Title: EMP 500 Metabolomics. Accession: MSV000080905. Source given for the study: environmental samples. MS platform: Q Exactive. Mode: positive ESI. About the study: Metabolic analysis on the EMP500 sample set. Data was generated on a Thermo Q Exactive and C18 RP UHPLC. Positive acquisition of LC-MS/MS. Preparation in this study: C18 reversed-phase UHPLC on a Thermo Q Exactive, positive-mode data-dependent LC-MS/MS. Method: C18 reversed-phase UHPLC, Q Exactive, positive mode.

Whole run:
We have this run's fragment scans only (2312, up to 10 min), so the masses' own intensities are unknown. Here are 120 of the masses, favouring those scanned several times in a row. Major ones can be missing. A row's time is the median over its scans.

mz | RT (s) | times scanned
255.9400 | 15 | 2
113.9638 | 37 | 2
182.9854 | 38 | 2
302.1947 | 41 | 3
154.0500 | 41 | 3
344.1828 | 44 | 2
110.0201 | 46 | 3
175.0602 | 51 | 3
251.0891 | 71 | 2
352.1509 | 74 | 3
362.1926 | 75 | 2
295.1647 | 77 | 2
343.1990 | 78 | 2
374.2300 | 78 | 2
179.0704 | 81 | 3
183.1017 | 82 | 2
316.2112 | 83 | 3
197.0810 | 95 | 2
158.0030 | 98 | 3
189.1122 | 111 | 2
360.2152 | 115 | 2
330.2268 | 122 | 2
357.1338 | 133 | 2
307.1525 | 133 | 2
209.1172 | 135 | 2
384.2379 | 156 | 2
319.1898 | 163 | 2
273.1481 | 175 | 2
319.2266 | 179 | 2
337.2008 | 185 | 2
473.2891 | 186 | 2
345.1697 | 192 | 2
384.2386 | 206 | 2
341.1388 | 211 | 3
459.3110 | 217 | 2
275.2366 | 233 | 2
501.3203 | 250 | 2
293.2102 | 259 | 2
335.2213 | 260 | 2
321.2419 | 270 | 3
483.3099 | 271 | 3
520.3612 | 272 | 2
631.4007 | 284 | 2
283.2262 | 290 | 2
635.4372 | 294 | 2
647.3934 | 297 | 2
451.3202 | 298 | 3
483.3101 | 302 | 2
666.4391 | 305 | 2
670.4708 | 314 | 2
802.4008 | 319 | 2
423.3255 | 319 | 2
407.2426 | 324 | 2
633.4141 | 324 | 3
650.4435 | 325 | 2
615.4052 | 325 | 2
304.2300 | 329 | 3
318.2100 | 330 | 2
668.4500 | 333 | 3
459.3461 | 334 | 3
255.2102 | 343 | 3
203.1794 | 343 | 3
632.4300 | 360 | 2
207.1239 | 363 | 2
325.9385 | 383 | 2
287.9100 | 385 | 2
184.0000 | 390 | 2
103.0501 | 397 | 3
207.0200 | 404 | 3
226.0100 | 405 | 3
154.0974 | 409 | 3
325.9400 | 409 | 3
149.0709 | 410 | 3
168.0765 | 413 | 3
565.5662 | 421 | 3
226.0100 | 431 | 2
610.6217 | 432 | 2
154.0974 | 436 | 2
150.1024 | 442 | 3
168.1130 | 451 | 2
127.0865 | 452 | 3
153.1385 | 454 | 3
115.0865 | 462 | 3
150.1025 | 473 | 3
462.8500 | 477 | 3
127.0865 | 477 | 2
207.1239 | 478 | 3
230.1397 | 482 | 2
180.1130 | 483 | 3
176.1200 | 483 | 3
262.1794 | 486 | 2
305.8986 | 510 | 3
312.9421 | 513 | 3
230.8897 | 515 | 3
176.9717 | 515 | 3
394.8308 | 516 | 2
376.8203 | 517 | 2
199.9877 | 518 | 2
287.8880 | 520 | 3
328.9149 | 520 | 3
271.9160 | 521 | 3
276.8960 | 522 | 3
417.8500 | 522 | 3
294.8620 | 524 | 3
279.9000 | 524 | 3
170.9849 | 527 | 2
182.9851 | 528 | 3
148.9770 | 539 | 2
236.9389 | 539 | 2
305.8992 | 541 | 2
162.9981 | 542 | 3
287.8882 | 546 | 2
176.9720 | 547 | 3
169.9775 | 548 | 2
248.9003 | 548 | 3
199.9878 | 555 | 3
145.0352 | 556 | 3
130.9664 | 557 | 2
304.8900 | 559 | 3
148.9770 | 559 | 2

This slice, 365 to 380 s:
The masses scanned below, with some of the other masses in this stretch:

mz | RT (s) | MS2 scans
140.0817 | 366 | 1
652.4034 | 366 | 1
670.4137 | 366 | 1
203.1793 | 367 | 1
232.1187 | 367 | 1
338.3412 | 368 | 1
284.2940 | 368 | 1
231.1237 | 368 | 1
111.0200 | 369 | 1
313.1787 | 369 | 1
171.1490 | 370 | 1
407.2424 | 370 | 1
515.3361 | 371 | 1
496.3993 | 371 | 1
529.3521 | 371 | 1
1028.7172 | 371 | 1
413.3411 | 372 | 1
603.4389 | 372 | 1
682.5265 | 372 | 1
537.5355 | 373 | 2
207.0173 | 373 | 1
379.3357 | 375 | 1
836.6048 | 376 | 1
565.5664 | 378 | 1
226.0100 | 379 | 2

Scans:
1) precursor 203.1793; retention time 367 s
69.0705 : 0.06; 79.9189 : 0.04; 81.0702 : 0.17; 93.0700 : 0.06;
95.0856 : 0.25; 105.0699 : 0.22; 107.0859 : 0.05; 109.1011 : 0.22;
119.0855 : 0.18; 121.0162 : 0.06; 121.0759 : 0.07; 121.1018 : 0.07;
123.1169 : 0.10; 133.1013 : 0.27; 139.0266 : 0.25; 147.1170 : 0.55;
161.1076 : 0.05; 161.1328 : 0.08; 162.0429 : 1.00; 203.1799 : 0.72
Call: The ion is C15H23+.
Peak formulas, by exact mass: m/z 69.0705 C5H9+; m/z 81.0702 C6H9+; m/z 93.0700 C7H9+; m/z 95.0856 C7H11+; m/z 105.0699 C8H9+ (loss of C7H14); m/z 107.0859 C8H11+ (loss of C7H12); m/z 109.1011 C8H13+ (loss of C7H10); m/z 119.0855 C9H11+ (loss of C6H12); m/z 123.1169 C9H15+ (loss of C6H8); m/z 161.1328 C12H17+ (loss of C3H6); m/z 203.1799 C15H23+ (precursor)

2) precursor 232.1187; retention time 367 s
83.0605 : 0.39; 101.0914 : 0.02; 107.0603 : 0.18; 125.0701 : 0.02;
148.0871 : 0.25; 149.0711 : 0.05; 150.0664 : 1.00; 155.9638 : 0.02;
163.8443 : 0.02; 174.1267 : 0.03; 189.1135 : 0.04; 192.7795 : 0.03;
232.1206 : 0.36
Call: Tentative composition C11H14N5O+. Another ion of the same compound would help confirm this.
Peak formulas, by exact mass: m/z 83.0605 C4H7N2+; m/z 107.0603 C6H7N2+; m/z 148.0871 C8H10N3+ (loss of C3H4N2O); m/z 149.0711 C8H9N2O+ (loss of C3H5N3); m/z 150.0664 C7H8N3O+ (loss of C4H6N2); m/z 232.1206 C11H14N5O+ (precursor)

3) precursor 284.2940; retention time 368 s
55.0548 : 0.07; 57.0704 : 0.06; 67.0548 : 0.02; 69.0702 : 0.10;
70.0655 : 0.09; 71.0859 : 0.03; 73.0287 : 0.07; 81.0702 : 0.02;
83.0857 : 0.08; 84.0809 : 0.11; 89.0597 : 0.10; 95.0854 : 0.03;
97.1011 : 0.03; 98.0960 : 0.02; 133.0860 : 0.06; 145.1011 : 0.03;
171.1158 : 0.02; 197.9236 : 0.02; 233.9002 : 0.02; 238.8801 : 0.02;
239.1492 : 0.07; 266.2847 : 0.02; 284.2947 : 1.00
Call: The ion is C18H38NO+. This scan alone may not settle the call.
Peak formulas, by exact mass: m/z 55.0548 C4H7+; m/z 57.0704 C4H9+; m/z 67.0548 C5H7+; m/z 69.0702 C5H9+; m/z 70.0655 C4H8N+; m/z 71.0859 C5H11+; m/z 81.0702 C6H9+; m/z 83.0857 C6H11+; m/z 84.0809 C5H10N+; m/z 95.0854 C7H11+; m/z 97.1011 C7H13+; m/z 98.0960 C6H12N+; m/z 266.2847 C18H36N+ (loss of H2O); m/z 284.2947 C18H38NO+ (precursor)

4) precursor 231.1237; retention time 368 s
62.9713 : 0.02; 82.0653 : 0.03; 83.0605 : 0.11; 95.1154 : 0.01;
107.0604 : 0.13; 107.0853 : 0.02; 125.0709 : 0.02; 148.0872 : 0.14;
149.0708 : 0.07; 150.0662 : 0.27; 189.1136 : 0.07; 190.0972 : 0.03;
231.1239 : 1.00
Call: Ion C12H15N4O+, likely [M+H]+ of C12H14N4O; structure open.
Peak formulas, by exact mass: m/z 82.0653 C5H8N+; m/z 83.0605 C4H7N2+; m/z 107.0604 C6H7N2+; m/z 107.0853 C8H11+; m/z 125.0709 C6H9N2O+; m/z 148.0872 C8H10N3+ (loss of C4H5NO); m/z 149.0708 C8H9N2O+ (loss of C4H6N2); m/z 150.0662 C7H8N3O+ (loss of C5H7N); m/z 189.1136 C10H13N4+ (loss of C2H2O); m/z 190.0972 C10H12N3O+ (loss of C2H3N); m/z 231.1239 C12H15N4O+ (precursor)

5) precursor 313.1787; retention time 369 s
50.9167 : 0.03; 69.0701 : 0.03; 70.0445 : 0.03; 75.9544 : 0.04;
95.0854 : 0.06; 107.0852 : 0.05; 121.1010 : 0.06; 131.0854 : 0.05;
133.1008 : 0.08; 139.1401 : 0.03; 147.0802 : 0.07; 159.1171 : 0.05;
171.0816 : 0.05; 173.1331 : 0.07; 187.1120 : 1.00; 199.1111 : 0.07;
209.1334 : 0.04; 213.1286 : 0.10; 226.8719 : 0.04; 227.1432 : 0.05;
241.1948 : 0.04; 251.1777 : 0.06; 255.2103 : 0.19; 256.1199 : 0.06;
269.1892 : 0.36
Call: The ion is C20H25O3+.
Peak formulas, by exact mass: m/z 95.0854 C7H11+; m/z 107.0852 C8H11+; m/z 147.0802 C10H11O+; m/z 173.1331 C13H17+; m/z 187.1120 C13H15O+; m/z 199.1111 C14H15O+; m/z 209.1334 C16H17+; m/z 213.1286 C15H17O+; m/z 227.1432 C16H19O+ (loss of C4H6O2); m/z 269.1892 C19H25O+ (loss of CO2)

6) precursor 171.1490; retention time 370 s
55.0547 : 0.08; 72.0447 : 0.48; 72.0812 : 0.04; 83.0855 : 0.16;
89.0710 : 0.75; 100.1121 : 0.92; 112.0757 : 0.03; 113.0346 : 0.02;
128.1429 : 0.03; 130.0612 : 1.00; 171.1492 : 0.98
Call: Ion C9H19N2O+, likely [M+H]+ of C9H18N2O; structure open.
Peak formulas, by exact mass: m/z 55.0547 C4H7+; m/z 72.0447 C3H6NO+ (loss of C6H13N); m/z 83.0855 C6H11+ (loss of C3H8N2O); m/z 89.0710 C3H9N2O+ (loss of C6H10); m/z 100.1121 C6H14N+ (loss of C3H5NO); m/z 171.1492 C9H19N2O+ (precursor)

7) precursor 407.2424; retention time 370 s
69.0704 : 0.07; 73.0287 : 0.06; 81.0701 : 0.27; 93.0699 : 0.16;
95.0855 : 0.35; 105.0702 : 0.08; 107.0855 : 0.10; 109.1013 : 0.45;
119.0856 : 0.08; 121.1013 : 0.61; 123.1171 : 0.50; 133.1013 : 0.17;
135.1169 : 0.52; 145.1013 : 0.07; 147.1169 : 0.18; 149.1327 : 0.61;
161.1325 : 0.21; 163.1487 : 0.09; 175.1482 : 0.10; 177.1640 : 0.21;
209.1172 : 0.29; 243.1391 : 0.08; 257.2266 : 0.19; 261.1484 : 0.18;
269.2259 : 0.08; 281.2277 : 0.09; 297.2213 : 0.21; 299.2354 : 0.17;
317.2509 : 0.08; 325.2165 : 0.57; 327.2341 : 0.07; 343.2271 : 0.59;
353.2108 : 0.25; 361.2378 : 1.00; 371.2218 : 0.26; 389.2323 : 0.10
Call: Ion C23H35O6+, likely [M+H]+ of C23H34O6; structure open.
Peak formulas, by exact mass: m/z 69.0704 C5H9+; m/z 73.0287 C3H5O2+; m/z 81.0701 C6H9+; m/z 93.0699 C7H9+; m/z 95.0855 C7H11+; m/z 105.0702 C8H9+; m/z 107.0855 C8H11+; m/z 109.1013 C8H13+; m/z 119.0856 C9H11+; m/z 123.1171 C9H15+; m/z 135.1169 C10H15+; m/z 149.1327 C11H17+; m/z 161.1325 C12H17+; m/z 163.1487 C12H19+; m/z 175.1482 C13H19+; m/z 177.1640 C13H21+; m/z 209.1172 C12H17O3+; m/z 243.1391 C16H19O2+; m/z 257.2266 C19H29+; m/z 261.1484 C16H21O3+; m/z 269.2259 C20H29+; m/z 281.2277 C21H29+; m/z 297.2213 C21H29O+; m/z 325.2165 C22H29O2+; m/z 343.2271 C22H31O3+ (loss of CH2O2 + H2O); m/z 353.2108 C23H29O3+ (loss of 3 H2O); m/z 361.2378 C22H33O4+ (loss of CH2O2); m/z 371.2218 C23H31O4+ (loss of 2 H2O); m/z 389.2323 C23H33O5+ (loss of H2O)

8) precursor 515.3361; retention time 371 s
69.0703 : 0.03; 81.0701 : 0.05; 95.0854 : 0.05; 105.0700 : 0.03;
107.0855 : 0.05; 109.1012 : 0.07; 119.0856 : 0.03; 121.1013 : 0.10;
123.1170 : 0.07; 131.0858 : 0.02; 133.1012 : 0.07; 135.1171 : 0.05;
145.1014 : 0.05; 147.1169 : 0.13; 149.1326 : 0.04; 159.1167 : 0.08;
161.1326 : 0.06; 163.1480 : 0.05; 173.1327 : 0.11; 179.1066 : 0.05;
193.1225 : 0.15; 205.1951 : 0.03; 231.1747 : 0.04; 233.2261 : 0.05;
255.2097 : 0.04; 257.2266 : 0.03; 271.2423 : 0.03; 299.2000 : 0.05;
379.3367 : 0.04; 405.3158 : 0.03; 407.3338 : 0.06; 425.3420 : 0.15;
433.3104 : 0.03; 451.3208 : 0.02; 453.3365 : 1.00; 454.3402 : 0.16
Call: Formula candidates: C31H47O6+ 0.82. Assuming C31H47O6+: assigned ions: 453.3365 C30H45O3+, 425.3420 C29H45O2+, 299.2000 C20H27O2+, 233.2261 C17H29+, 193.1225 C12H17O2+, 179.1066 C11H15O2+, 173.1327 C13H17+, 163.1480 C12H19+, 161.1326 C12H17+, 149.1326 C11H17+, 135.1171 C10H15+, 123.1170 C9H15+, 109.1012 C8H13+, 107.0855 C8H11+, 95.0854 C7H11+, 81.0701 C6H9+.

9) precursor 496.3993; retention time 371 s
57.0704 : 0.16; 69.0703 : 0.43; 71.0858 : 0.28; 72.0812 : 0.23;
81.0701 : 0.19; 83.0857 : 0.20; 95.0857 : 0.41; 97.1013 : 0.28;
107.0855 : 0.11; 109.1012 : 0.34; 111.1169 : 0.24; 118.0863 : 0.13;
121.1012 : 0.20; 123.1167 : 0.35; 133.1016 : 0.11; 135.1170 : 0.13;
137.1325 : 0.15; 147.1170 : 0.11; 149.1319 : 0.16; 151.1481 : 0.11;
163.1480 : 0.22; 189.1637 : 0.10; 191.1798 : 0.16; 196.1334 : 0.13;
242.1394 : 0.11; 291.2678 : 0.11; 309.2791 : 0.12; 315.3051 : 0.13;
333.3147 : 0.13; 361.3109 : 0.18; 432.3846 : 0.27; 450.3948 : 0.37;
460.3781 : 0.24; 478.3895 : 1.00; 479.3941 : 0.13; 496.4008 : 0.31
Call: Ion C29H54NO5+, likely [M+H]+ of C29H53NO5; structure open.
Peak formulas, by exact mass: m/z 57.0704 C4H9+; m/z 69.0703 C5H9+; m/z 71.0858 C5H11+; m/z 72.0812 C4H10N+; m/z 81.0701 C6H9+; m/z 83.0857 C6H11+; m/z 95.0857 C7H11+; m/z 97.1013 C7H13+; m/z 107.0855 C8H11+; m/z 109.1012 C8H13+; m/z 111.1169 C8H15+; m/z 118.0863 C5H12NO2+; m/z 123.1167 C9H15+; m/z 135.1170 C10H15+; m/z 137.1325 C10H17+; m/z 149.1319 C11H17+; m/z 151.1481 C11H19+; m/z 163.1480 C12H19+; m/z 189.1637 C14H21+; m/z 191.1798 C14H23+; m/z 196.1334 C11H18NO2+; m/z 242.1394 C12H20NO4+; m/z 291.2678 C20H35O+; m/z 309.2791 C20H37O2+; m/z 315.3051 C23H39+; m/z 333.3147 C23H41O+; m/z 361.3109 C24H41O2+; m/z 432.3846 C28H50NO2+ (loss of CH2O2 + H2O); m/z 450.3948 C28H52NO3+ (loss of CH2O2); m/z 460.3781 C29H50NO3+ (loss of 2 H2O); m/z 478.3895 C29H52NO4+ (loss of H2O); m/z 496.4008 C29H54NO5+ (precursor)

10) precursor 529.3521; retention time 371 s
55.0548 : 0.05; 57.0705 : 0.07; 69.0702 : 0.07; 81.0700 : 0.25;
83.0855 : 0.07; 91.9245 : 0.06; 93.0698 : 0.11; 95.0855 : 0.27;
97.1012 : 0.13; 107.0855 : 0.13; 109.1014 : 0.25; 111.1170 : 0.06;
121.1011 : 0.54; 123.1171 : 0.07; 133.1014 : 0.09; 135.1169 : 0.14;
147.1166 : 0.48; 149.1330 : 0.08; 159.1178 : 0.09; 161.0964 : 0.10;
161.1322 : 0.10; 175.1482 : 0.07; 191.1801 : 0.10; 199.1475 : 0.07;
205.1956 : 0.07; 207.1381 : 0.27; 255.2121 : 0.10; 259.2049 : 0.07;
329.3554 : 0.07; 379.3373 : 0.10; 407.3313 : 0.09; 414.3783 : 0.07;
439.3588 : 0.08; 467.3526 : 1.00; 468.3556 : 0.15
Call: Ion C32H49O6+, likely [M+H]+ of C32H48O6; structure open.
Peak formulas, by exact mass: m/z 55.0548 C4H7+; m/z 57.0705 C4H9+; m/z 69.0702 C5H9+; m/z 81.0700 C6H9+; m/z 83.0855 C6H11+; m/z 93.0698 C7H9+; m/z 95.0855 C7H11+; m/z 97.1012 C7H13+; m/z 107.0855 C8H11+; m/z 109.1014 C8H13+; m/z 111.1170 C8H15+; m/z 123.1171 C9H15+; m/z 135.1169 C10H15+; m/z 149.1330 C11H17+; m/z 161.0964 C11H13O+; m/z 161.1322 C12H17+; m/z 175.1482 C13H19+; m/z 191.1801 C14H23+; m/z 199.1475 C15H19+; m/z 205.1956 C15H25+; m/z 207.1381 C13H19O2+; m/z 255.2121 C19H27+; m/z 259.2049 C18H27O+; m/z 379.3373 C28H43+; m/z 407.3313 C29H43O+; m/z 439.3588 C30H47O2+ (loss of C2H2O4); m/z 467.3526 C31H47O3+ (loss of CH2O3)

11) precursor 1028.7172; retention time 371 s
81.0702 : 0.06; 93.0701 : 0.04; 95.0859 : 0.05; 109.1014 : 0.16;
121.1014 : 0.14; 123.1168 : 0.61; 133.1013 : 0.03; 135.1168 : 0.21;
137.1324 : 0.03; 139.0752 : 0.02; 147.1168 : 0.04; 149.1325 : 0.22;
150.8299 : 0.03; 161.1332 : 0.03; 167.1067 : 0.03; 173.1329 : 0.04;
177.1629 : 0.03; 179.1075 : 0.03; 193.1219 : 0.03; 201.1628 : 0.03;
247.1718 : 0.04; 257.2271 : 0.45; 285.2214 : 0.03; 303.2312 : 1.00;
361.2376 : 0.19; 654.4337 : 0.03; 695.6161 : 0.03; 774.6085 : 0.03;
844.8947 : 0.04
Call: Fragments with one fitting formula: 149.1325 C11H17+, 135.1168 C10H15+, 123.1168 C9H15+, 109.1014 C8H13+, 95.0859 C7H11+, 81.0702 C6H9+.

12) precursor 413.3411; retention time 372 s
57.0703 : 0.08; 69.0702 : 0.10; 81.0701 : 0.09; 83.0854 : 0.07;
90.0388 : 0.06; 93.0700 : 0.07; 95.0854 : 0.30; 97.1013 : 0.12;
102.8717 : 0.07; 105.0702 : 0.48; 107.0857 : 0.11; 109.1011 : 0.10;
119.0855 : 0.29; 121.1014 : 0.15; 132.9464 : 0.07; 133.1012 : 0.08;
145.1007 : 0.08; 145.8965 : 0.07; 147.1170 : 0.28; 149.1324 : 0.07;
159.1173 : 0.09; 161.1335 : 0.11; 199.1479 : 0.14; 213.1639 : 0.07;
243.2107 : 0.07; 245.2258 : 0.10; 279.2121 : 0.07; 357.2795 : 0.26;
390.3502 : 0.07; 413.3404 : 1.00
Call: The ion is C28H45O2+. Likely class: Steroids and steroid derivatives.
Candidates for C28H44O2 [M+H]+, with the chance of each: 1alpha-hydroxyvitamin D2, C=C1C(=CC=C2CCCC3(C)C2CCC3C(C)C=CC(C)C(C)C)CC(O)CC1O, p=0.39; C=C1CCC(OC(C)=O)CC1=CC=C1CCCC2C1CCC2C(C)CCCC(C)C, p=0.18; CC(C)CCCC(C)C1CCC2C3=CC=C4CC(OC=O)CCC4(C)C3CCC21C, p=0.09; C=C1CCC(OC=O)CC1=CC=C1CCCC2(C)C1CCC2C(C)CCCC(C)C, p=0.05; not listed, p=0.29
Peak formulas, by exact mass: m/z 57.0703 C4H9+; m/z 69.0702 C5H9+; m/z 81.0701 C6H9+; m/z 83.0854 C6H11+; m/z 93.0700 C7H9+; m/z 95.0854 C7H11+; m/z 97.1013 C7H13+; m/z 105.0702 C8H9+; m/z 107.0857 C8H11+; m/z 109.1011 C8H13+; m/z 119.0855 C9H11+; m/z 149.1324 C11H17+; m/z 161.1335 C12H17+; m/z 199.1479 C15H19+; m/z 213.1639 C16H21+; m/z 243.2107 C18H27+; m/z 245.2258 C18H29+; m/z 357.2795 C24H37O2+ (loss of C4H8); m/z 413.3404 C28H45O2+ (precursor)

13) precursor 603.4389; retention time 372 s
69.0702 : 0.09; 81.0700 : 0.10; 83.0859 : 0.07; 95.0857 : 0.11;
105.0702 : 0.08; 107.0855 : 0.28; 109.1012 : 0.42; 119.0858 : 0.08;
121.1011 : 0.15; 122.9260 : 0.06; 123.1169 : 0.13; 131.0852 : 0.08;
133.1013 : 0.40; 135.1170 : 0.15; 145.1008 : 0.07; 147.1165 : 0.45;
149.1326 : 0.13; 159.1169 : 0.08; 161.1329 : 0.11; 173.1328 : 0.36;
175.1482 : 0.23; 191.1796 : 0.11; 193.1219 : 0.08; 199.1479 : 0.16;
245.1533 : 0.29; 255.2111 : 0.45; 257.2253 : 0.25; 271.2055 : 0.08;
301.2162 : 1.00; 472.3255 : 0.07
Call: Formula candidates: C33H64O7P+ 0.49; C40H59O4+ 0.34. Fragments with one fitting formula: 173.1328 C13H17+, 161.1329 C12H17+, 149.1326 C11H17+, 135.1170 C10H15+, 123.1169 C9H15+, 119.0858 C9H11+, 109.1012 C8H13+, 107.0855 C8H11+, 105.0702 C8H9+, 95.0857 C7H11+, 83.0859 C6H11+, 81.0700 C6H9+, 69.0702 C5H9+.

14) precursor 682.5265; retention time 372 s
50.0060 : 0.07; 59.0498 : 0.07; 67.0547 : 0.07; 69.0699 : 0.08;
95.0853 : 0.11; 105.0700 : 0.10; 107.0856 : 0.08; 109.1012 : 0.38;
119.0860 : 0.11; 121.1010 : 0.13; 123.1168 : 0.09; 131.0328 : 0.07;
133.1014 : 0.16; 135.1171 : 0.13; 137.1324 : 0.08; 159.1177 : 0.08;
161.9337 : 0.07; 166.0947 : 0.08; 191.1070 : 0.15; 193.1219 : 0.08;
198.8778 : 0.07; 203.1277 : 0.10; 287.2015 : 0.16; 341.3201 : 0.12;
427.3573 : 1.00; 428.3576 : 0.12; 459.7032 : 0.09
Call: Fragments with one fitting formula: 137.1324 C10H17+, 135.1171 C10H15+, 123.1168 C9H15+, 119.0860 C9H11+, 109.1012 C8H13+, 107.0856 C8H11+, 105.0700 C8H9+, 95.0853 C7H11+, 69.0699 C5H9+, 67.0547 C5H7+, 59.0498 C3H7O+.

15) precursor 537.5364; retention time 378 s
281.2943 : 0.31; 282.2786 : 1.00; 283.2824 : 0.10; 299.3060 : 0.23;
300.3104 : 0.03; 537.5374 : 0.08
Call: [M+H]+ of C34H68N2O2; a weak lead is N-[2-(hexadecanoylamino)ethyl]hexadecanamide, CCCCCCCCCCCCCCCC(=O)NCCNC(=O)CCCCCCCCCCCCCCC or something close to it.
Peak formulas, by exact mass: m/z 281.2943 C18H37N2+; m/z 282.2786 C18H36NO+; m/z 299.3060 C18H39N2O+; m/z 537.5374 C34H69N2O2+ (precursor)

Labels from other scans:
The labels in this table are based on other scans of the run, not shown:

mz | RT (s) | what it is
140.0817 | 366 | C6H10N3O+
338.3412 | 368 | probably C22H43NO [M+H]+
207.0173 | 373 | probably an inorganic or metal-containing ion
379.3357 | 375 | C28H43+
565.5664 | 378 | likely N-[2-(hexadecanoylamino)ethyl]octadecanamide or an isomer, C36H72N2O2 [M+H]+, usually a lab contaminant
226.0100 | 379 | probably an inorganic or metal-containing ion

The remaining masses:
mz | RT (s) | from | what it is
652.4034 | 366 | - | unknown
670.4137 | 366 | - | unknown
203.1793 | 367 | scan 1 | C15H23+
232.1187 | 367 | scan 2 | tentatively C11H14N5O+
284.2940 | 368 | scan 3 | probably C18H38NO+
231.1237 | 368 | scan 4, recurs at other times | probably C12H14N4O [M+H]+ (perhaps background, or a peak's tail)
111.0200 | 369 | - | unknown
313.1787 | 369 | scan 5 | C20H25O3+
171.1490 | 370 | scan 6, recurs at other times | probably C9H18N2O [M+H]+ (perhaps background, or a peak's tail)
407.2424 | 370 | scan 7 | probably C23H34O6 [M+H]+
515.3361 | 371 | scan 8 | unknown
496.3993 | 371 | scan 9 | probably C29H53NO5 [M+H]+
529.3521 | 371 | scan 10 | probably C32H48O6 [M+H]+
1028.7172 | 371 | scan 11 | unknown
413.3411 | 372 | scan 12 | C28H45O2+
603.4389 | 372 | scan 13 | unknown
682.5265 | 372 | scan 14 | unknown
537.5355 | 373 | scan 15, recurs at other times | tentatively N-[2-(hexadecanoylamino)ethyl]hexadecanamide or an isomer, C34H68N2O2 [M+H]+, usually a lab contaminant (perhaps background, or a peak's tail)
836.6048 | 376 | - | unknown